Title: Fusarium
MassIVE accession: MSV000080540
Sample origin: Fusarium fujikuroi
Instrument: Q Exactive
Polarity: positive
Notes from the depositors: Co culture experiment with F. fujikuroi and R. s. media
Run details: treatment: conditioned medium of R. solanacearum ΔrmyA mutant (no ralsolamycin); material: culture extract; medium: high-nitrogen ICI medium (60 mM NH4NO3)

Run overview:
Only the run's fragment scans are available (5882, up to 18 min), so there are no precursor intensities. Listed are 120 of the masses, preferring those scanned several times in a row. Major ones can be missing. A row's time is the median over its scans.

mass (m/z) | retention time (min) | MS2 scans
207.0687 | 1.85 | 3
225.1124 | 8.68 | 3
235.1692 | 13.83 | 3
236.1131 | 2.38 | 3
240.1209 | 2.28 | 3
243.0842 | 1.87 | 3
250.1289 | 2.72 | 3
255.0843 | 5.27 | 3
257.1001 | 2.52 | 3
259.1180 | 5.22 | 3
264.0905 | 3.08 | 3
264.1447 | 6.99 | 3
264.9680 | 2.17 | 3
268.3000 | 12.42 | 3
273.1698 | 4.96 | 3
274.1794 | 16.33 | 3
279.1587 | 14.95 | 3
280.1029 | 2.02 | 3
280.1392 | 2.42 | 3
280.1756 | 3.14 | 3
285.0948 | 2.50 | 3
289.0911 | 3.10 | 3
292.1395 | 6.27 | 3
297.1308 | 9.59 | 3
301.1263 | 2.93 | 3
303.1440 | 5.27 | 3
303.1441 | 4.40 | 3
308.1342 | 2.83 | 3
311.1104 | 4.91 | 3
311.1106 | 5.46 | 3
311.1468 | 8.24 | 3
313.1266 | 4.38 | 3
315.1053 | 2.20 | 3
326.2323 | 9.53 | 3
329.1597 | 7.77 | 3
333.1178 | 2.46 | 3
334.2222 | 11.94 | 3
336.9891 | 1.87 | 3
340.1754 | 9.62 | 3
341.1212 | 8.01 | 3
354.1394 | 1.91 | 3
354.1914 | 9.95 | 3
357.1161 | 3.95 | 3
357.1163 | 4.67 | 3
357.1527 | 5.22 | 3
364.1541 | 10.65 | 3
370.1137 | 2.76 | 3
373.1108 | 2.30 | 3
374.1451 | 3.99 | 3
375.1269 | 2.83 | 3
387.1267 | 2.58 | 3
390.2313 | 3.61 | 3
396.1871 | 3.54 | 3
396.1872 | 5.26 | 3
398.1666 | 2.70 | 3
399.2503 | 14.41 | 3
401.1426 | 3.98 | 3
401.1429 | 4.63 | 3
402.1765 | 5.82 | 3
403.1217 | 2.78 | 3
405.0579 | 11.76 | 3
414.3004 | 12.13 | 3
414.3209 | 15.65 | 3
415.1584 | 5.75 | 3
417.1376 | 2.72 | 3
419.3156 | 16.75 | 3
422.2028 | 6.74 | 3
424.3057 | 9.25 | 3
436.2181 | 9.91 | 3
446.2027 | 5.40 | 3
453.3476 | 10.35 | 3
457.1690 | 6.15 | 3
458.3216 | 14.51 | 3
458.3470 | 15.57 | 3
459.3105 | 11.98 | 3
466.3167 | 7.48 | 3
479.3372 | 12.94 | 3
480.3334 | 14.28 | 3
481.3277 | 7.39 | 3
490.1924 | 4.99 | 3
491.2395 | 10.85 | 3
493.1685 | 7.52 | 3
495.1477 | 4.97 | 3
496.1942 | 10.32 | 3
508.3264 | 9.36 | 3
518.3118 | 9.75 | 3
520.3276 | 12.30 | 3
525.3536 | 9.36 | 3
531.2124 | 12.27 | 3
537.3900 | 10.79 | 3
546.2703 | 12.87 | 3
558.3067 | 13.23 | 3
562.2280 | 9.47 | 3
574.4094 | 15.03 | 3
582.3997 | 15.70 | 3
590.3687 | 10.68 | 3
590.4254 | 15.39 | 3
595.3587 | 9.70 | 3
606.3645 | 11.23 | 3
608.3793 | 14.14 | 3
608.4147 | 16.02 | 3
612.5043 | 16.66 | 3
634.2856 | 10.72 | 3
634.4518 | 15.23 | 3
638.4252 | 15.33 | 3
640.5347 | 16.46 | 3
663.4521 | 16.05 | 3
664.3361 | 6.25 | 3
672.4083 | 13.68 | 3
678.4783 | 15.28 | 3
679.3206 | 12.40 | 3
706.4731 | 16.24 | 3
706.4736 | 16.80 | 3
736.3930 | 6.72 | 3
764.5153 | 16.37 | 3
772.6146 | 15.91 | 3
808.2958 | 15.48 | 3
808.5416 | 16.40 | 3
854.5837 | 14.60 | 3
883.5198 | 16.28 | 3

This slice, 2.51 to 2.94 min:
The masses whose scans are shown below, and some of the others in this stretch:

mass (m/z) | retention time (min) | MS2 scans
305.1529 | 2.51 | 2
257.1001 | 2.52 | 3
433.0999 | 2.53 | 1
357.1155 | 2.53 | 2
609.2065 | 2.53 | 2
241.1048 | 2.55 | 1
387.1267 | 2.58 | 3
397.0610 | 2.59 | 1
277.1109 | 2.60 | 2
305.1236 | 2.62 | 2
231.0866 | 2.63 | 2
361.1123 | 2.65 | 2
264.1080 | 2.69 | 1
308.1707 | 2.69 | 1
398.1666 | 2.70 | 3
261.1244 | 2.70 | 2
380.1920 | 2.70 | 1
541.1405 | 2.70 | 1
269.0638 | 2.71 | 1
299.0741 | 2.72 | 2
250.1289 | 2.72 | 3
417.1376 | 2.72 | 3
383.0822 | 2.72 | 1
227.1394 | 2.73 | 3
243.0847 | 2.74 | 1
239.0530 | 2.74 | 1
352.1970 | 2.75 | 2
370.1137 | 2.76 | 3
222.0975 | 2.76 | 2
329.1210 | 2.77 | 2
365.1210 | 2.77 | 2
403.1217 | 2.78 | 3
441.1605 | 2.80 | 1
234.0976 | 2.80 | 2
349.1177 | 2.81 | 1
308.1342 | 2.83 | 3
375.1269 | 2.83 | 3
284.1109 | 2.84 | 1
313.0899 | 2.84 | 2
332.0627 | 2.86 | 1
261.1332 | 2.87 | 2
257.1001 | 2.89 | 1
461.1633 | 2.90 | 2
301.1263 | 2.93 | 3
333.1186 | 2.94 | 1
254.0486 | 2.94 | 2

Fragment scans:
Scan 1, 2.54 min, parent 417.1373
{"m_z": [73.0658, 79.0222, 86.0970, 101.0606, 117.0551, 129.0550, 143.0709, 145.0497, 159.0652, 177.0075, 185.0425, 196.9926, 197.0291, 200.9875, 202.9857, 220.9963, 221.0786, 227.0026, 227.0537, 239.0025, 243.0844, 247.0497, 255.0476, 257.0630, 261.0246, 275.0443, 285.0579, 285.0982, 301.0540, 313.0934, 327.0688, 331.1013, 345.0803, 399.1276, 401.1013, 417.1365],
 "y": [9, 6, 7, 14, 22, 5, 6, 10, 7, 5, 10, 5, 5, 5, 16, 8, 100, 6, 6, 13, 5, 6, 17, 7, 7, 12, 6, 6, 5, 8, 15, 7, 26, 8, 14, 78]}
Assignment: By mass alone: 117.0551 C5H9O3+, 101.0606 C5H9O2+, 86.0970 C5H12N+, 73.0658 C4H9O+.

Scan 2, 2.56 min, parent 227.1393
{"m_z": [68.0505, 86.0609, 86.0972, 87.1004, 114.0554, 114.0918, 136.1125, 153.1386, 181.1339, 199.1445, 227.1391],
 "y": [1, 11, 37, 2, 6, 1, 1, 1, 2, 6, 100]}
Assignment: Ion formula C11H19N2O3+; adduct and structure open.
Assigned peaks:
86.0609 = C4H8NO+
86.0972 = C5H12N+
114.0554 = C5H8NO2+
181.1339 = C10H17N2O+
199.1445 = C10H19N2O2+
227.1391 = precursor

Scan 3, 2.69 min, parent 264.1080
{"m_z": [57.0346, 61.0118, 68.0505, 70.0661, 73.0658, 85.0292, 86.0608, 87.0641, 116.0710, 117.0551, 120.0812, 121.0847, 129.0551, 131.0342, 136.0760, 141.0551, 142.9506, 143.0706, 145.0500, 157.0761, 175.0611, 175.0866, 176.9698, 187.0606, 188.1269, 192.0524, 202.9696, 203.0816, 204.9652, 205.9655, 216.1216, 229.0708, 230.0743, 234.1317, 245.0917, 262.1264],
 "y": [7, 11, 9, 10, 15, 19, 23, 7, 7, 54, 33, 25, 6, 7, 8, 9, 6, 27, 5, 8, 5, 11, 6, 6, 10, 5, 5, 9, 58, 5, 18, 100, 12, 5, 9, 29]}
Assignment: Best ion formula, uncertain: C10H18NO7+.
Assigned peaks:
57.0346 = C3H5O+
73.0658 = C4H9O+
85.0292 = C4H5O2+
117.0551 = C5H9O3+
129.0551 = C6H9O3+
131.0342 = C5H7O4+
141.0551 = C7H9O3+
145.0500 = C6H9O4+
175.0611 = C7H11O5+
187.0606 = C8H11O5+
229.0708 = C10H13O6+

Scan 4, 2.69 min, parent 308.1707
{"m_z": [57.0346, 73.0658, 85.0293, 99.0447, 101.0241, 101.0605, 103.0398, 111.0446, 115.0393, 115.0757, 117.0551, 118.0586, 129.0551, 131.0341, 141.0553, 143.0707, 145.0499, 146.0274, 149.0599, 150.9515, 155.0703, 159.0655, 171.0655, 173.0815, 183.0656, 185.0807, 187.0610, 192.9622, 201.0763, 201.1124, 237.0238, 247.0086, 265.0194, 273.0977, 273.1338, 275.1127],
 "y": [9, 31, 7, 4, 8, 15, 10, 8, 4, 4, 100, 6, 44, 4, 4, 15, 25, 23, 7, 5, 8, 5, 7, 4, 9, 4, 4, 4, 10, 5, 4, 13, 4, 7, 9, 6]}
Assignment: C13H26NO7+; most likely C13H22O7 as [M+NH4]+. No structure assigned.
Assigned peaks:
57.0346 = C3H5O+
73.0658 = C4H9O+
85.0293 = C4H5O2+
101.0241 = C4H5O3+
101.0605 = C5H9O2+
103.0398 = C4H7O3+
111.0446 = C6H7O2+
115.0393 = C5H7O3+
115.0757 = C6H11O2+
117.0551 = C5H9O3+
129.0551 = C6H9O3+
131.0341 = C5H7O4+
145.0499 = C6H9O4+
149.0599 = C9H9O2+
155.0703 = C8H11O3+
159.0655 = C7H11O4+
173.0815 = C8H13O4+
201.1124 = C10H17O4+
273.1338 = C13H21O6+

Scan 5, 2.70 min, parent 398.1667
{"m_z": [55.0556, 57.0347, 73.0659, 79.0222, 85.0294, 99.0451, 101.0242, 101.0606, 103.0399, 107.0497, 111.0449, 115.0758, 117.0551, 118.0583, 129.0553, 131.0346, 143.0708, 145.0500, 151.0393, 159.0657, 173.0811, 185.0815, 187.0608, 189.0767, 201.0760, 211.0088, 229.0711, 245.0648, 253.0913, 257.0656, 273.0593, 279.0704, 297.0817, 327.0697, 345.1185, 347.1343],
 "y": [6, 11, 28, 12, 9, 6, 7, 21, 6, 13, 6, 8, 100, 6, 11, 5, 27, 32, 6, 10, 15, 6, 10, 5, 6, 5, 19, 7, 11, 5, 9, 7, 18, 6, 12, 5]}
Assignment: Best ion formula, uncertain: C15H28NO11+.
Assigned peaks:
57.0347 = C3H5O+
73.0659 = C4H9O+
85.0294 = C4H5O2+
99.0451 = C5H7O2+
101.0242 = C4H5O3+
101.0606 = C5H9O2+
103.0399 = C4H7O3+
107.0497 = C7H7O+
111.0449 = C6H7O2+
115.0758 = C6H11O2+
117.0551 = C5H9O3+
129.0553 = C6H9O3+
131.0346 = C5H7O4+
145.0500 = C6H9O4+
151.0393 = C8H7O3+
159.0657 = C7H11O4+
173.0811 = C8H13O4+
185.0815 = C9H13O4+
187.0608 = C8H11O5+
189.0767 = C8H13O5+
201.0760 = C9H13O5+
211.0088 = C5H7O9+
253.0913 = C9H17O8+
279.0704 = C10H15O9+
297.0817 = C10H17O10+
345.1185 = C15H21O9+

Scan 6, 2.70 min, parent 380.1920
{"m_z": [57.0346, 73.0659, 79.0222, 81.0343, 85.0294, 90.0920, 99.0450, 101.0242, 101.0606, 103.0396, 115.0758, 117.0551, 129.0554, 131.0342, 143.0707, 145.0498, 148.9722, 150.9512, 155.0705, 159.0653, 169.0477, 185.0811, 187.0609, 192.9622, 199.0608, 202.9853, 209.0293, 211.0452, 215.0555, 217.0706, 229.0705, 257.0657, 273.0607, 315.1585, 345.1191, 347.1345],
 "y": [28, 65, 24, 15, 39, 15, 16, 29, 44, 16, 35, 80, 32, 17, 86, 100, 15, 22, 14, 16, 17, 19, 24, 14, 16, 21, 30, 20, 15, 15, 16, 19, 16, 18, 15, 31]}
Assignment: By mass alone: 117.0551 C5H9O3+, 103.0396 C4H7O3+, 101.0606 C5H9O2+, 101.0242 C4H5O3+, 99.0450 C5H7O2+, 90.0920 C4H12NO+, 85.0294 C4H5O2+, 81.0343 C5H5O+, 73.0659 C4H9O+, 57.0346 C3H5O+.

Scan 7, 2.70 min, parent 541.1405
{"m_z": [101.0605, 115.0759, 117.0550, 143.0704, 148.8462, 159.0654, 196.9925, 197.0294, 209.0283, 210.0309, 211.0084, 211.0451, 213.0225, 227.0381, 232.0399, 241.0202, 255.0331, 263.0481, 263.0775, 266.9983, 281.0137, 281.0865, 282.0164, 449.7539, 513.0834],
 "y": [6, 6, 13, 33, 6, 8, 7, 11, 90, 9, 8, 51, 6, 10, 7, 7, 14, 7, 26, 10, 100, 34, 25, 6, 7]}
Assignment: By mass alone: 117.0550 C5H9O3+, 101.0605 C5H9O2+. Tentative formulas, best first: C17H31N2NaO14P+, score 0.10.

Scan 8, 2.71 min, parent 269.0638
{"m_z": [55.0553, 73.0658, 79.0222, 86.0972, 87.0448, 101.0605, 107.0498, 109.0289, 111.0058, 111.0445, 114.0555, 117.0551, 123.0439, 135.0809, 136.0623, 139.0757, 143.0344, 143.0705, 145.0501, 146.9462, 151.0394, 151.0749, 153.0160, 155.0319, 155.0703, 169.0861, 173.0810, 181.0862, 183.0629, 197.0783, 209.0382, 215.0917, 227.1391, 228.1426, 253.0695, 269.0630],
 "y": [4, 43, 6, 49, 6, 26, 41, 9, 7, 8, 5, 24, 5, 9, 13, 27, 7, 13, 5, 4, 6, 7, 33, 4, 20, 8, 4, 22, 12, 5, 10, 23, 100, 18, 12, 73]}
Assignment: Mass differences fit C3H2O3 to 183.0629. By mass alone: 117.0551 C5H9O3+, 114.0555 C5H8NO2+, 101.0605 C5H9O2+, 87.0448 C4H7O2+, 73.0658 C4H9O+.

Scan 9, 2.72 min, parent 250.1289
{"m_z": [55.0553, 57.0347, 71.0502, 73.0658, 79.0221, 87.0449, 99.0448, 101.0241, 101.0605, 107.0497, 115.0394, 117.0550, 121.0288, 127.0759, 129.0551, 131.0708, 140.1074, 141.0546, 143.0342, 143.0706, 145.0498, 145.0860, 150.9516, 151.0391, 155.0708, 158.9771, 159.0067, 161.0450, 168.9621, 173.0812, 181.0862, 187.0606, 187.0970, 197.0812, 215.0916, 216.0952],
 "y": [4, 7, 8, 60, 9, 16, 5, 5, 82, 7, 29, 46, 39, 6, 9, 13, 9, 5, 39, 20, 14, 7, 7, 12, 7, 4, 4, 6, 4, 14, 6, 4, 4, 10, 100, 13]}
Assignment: C10H20NO6+; most likely C10H16O6 as [M+NH4]+. No structure assigned.
Assigned peaks:
55.0553 = C4H7+
57.0347 = C3H5O+
71.0502 = C4H7O+
73.0658 = C4H9O+
87.0449 = C4H7O2+
99.0448 = C5H7O2+
101.0241 = C4H5O3+
101.0605 = C5H9O2+
107.0497 = C7H7O+
115.0394 = C5H7O3+
117.0550 = C5H9O3+
121.0288 = C7H5O2+
127.0759 = C7H11O2+
129.0551 = C6H9O3+
131.0708 = C6H11O3+
141.0546 = C7H9O3+
145.0498 = C6H9O4+
145.0860 = C7H13O3+
151.0391 = C8H7O3+
155.0708 = C8H11O3+
161.0450 = C6H9O5+
173.0812 = C8H13O4+
187.0606 = C8H11O5+
187.0970 = C9H15O4+
197.0812 = C10H13O4+
215.0916 = C10H15O5+

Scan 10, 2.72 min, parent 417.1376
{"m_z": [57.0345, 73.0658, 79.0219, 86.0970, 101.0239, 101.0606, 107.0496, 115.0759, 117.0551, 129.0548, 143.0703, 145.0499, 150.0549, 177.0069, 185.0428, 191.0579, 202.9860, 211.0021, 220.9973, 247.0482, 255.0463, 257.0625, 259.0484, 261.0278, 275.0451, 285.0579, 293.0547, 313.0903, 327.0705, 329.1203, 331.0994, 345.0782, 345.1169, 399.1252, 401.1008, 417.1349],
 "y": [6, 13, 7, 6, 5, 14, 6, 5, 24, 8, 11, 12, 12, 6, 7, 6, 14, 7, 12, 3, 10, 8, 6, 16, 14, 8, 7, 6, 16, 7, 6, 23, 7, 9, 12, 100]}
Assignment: By mass alone: 117.0551 C5H9O3+, 101.0606 C5H9O2+, 101.0239 C4H5O3+, 86.0970 C5H12N+, 73.0658 C4H9O+, 57.0345 C3H5O+. Possible markers: 86.0970 (leucine or isoleucine immonium).

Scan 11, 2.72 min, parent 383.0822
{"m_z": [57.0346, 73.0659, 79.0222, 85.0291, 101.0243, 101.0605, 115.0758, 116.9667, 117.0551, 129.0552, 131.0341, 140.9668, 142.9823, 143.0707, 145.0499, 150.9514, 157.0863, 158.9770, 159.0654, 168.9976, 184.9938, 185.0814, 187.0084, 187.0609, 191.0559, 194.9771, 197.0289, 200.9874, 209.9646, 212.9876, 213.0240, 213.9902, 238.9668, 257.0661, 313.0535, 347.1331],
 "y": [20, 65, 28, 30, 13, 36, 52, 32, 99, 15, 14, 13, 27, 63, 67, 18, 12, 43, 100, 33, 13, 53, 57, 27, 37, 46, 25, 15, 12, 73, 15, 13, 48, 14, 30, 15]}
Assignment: Tentative formulas, best first: C13H19O13+, score 0.73. Top candidate: [M+H]+ of C13H18O13. Under C13H19O13+: fragments: 257.0661 C11H13O7+, 213.0240 C5H9O9+, 197.0289 C5H9O8+, 191.0559 C7H11O6+, 187.0609 C8H11O5+, 185.0814 C9H13O4+, 159.0654 C7H11O4+, 157.0863 C8H13O3+, 145.0499 C6H9O4+, 131.0341 C5H7O4+, 129.0552 C6H9O3+, 117.0551 C5H9O3+, 115.0758 C6H11O2+, 101.0605 C5H9O2+, 101.0243 C4H5O3+, 85.0291 C4H5O2+, 73.0659 C4H9O+, 57.0346 C3H5O+.

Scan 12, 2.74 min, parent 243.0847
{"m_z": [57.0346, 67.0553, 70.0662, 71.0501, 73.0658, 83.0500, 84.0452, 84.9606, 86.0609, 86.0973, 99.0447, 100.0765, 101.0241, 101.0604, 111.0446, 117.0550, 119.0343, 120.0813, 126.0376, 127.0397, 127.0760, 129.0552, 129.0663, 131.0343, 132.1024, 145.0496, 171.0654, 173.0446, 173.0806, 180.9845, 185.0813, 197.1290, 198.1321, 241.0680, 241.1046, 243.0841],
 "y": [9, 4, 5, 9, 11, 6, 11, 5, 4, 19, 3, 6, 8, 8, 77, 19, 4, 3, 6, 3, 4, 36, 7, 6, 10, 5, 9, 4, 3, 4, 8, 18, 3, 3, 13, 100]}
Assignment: By mass alone: 117.0550 C5H9O3+, 101.0604 C5H9O2+, 101.0241 C4H5O3+, 100.0765 C5H10NO+, 84.0452 C4H6NO+, 83.0500 C5H7O+, 73.0658 C4H9O+, 71.0501 C4H7O+, 70.0662 C4H8N+, 67.0553 C5H7+, 57.0346 C3H5O+.

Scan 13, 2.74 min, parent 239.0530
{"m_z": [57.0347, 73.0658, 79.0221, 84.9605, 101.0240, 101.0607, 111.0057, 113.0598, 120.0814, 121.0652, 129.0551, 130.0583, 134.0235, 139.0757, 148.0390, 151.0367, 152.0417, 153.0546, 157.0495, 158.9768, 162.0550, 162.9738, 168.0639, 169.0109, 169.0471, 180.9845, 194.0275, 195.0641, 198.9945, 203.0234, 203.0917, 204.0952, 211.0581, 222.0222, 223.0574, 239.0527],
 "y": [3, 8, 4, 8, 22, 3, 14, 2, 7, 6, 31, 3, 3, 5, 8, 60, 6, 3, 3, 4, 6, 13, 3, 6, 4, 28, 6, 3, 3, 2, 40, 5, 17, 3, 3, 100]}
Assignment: Mass differences fit CO to 211.0581. By mass alone: 101.0607 C5H9O2+, 101.0240 C4H5O3+, 73.0658 C4H9O+, 57.0347 C3H5O+.

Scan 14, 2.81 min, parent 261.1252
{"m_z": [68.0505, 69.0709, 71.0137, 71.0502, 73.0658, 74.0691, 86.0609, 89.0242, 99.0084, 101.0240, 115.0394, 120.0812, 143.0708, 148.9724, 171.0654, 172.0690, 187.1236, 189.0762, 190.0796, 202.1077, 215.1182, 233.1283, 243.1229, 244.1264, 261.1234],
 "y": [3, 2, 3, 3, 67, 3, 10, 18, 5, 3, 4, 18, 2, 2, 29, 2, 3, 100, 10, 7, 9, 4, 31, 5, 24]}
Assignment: Best ion formula, uncertain: C14H17N2O3+. A better scan would help confirm this. Some main peaks are unassigned, so the spectrum may be mixed.

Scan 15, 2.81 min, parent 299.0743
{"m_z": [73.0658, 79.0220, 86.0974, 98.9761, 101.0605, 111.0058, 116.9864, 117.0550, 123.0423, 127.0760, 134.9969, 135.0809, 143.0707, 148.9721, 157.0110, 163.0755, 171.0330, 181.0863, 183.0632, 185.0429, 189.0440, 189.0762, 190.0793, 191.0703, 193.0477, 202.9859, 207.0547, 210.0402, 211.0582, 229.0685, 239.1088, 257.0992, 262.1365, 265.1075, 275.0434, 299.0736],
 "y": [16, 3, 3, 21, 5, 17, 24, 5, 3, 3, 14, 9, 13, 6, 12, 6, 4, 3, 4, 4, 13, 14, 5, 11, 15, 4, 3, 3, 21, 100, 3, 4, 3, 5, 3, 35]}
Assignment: Best ion formula, uncertain: C11H16NaO8+. A better scan would help confirm this.
Assigned peaks:
73.0658 = C4H9O+
101.0605 = C5H9O2+
111.0058 = C3H4NaO3+
117.0550 = C5H9O3+
135.0809 = C9H11O+
157.0110 = C4H6NaO5+
163.0755 = C10H11O2+
185.0429 = C6H10NaO5+
189.0762 = C8H13O5+
193.0477 = C8H10NaO4+
211.0582 = C8H12NaO5+
229.0685 = C8H14NaO6+
299.0736 = precursor

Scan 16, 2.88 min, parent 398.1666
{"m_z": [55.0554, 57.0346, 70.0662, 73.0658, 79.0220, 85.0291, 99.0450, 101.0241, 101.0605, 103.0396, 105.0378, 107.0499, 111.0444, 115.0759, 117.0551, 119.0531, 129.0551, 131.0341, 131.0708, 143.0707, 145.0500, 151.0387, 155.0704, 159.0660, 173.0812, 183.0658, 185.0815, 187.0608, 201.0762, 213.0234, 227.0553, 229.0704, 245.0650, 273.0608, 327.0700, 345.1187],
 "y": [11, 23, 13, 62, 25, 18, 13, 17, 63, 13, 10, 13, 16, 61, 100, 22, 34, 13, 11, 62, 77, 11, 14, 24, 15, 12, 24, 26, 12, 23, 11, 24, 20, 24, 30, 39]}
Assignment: Best ion formula, uncertain: C15H28NO11+.
Assigned peaks:
55.0554 = C4H7+
57.0346 = C3H5O+
73.0658 = C4H9O+
85.0291 = C4H5O2+
99.0450 = C5H7O2+
101.0241 = C4H5O3+
101.0605 = C5H9O2+
103.0396 = C4H7O3+
107.0499 = C7H7O+
111.0444 = C6H7O2+
115.0759 = C6H11O2+
117.0551 = C5H9O3+
129.0551 = C6H9O3+
131.0341 = C5H7O4+
131.0708 = C6H11O3+
145.0500 = C6H9O4+
151.0387 = C8H7O3+
155.0704 = C8H11O3+
159.0660 = C7H11O4+
173.0812 = C8H13O4+
183.0658 = C9H11O4+
185.0815 = C9H13O4+
187.0608 = C8H11O5+
201.0762 = C9H13O5+
345.1187 = C15H21O9+

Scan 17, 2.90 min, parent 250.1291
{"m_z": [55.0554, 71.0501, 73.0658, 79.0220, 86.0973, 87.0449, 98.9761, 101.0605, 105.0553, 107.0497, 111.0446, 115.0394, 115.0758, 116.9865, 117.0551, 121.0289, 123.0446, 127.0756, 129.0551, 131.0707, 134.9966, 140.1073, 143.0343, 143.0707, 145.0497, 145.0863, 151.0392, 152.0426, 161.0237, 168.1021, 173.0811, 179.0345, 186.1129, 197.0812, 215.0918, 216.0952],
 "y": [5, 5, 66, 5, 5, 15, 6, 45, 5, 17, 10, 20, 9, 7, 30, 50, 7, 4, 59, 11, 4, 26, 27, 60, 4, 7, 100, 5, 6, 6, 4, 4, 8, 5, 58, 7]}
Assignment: Best ion formula, uncertain: C10H20NO6+.
Assigned peaks:
55.0554 = C4H7+
71.0501 = C4H7O+
73.0658 = C4H9O+
86.0973 = C5H12N+
87.0449 = C4H7O2+
101.0605 = C5H9O2+
105.0553 = C4H9O3+
107.0497 = C7H7O+
111.0446 = C6H7O2+
115.0394 = C5H7O3+
115.0758 = C6H11O2+
117.0551 = C5H9O3+
121.0289 = C7H5O2+
123.0446 = C7H7O2+
127.0756 = C7H11O2+
129.0551 = C6H9O3+
131.0707 = C6H11O3+
140.1073 = C8H14NO+
145.0497 = C6H9O4+
145.0863 = C7H13O3+
151.0392 = C8H7O3+
168.1021 = C9H14NO2+
173.0811 = C8H13O4+
186.1129 = C9H16NO3+
197.0812 = C10H13O4+
215.0918 = C10H15O5+

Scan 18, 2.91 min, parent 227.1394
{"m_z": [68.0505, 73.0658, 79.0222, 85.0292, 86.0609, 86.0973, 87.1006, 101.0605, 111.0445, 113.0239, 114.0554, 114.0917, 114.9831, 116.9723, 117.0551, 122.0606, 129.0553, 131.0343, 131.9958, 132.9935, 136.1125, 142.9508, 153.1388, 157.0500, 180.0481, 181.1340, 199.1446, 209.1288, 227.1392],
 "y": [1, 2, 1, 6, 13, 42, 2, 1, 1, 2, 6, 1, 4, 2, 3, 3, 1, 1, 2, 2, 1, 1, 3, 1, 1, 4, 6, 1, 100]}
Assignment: C11H19N2O3+; most likely C11H18N2O3 as [M+H]+. No structure assigned.
Assigned peaks:
73.0658 = C4H9O+
85.0292 = C4H5O2+
86.0609 = C4H8NO+
86.0973 = C5H12N+
114.0554 = C5H8NO2+
117.0551 = C5H9O3+
122.0606 = C7H8NO+
153.1388 = C9H17N2+
181.1340 = C10H17N2O+
199.1446 = C10H19N2O2+
227.1392 = precursor
Chance of each structure for C11H18N2O3 [M+H]+:
CCC(C)C1NC(=O)C2C(O)CCN2C1=O: 0.06
CC(C)CC1NC(=O)C2C(O)CCN2C1=O: 0.04
none of these: 0.90

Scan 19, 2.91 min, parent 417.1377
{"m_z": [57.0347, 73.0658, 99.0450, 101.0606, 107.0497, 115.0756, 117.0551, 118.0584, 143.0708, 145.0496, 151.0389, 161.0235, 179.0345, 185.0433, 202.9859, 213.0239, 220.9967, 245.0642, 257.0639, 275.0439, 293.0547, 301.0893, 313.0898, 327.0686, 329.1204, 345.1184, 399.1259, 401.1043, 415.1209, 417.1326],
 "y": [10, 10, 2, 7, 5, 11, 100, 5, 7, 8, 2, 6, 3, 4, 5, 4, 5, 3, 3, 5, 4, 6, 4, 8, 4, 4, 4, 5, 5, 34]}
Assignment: By mass alone: 117.0551 C5H9O3+, 101.0606 C5H9O2+, 73.0658 C4H9O+, 57.0347 C3H5O+.

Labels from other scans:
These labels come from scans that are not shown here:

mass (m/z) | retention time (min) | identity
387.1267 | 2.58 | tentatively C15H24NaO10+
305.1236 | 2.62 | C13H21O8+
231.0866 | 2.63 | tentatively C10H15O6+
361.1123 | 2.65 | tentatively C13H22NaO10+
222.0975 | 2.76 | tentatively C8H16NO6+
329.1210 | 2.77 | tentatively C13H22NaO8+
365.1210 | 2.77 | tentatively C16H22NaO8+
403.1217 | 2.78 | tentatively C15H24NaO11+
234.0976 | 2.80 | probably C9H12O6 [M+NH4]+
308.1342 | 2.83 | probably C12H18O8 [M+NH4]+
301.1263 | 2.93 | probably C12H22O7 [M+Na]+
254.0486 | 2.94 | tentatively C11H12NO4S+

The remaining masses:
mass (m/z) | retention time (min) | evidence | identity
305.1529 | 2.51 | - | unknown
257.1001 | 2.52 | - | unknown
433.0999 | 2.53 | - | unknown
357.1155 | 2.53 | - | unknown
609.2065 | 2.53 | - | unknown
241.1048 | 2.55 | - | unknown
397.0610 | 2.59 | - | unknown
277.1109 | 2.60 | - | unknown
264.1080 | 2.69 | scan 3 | tentatively C10H18NO7+
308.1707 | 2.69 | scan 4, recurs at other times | probably C13H22O7 [M+NH4]+ (perhaps background, or a peak's tail)
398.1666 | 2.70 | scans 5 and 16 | tentatively C15H28NO11+
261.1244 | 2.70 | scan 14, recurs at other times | tentatively C14H17N2O3+ (the spectrum may be mixed) (perhaps background, or a peak's tail)
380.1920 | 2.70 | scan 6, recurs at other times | unknown (perhaps background, or a peak's tail)
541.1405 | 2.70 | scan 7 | unknown
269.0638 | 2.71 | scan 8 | unknown
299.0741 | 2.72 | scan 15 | tentatively C11H16NaO8+
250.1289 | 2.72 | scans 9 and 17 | probably C10H16O6 [M+NH4]+
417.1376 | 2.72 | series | likely an ethoxylated polymer, in a series 44.026 Da apart in neutral mass
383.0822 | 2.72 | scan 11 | unknown
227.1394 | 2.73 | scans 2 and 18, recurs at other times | probably C11H18N2O3 [M+H]+ (perhaps background, or a peak's tail)
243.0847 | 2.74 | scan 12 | unknown
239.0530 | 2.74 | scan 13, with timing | probably [M+Na]+ of the molecule that gives 234.0976 (C9H12O6)
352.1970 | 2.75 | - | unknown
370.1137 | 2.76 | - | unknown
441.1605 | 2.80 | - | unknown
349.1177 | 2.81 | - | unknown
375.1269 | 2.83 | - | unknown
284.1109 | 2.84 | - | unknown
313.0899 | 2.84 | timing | probably [M+Na]+ of the molecule that gives 308.1342 (C12H18O8)
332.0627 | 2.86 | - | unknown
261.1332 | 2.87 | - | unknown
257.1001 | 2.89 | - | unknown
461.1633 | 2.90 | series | likely an ethoxylated polymer, in a series 44.026 Da apart in neutral mass
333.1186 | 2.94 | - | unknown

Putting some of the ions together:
- At 2.80 min, 2 masses probably come from one molecule, C9H12O6: 234.0976 [M+NH4]+ and 239.0530 [M+Na]+.
- At 2.83 min, 2 masses probably come from one molecule, C12H18O8: 308.1342 [M+NH4]+ and 313.0899 [M+Na]+.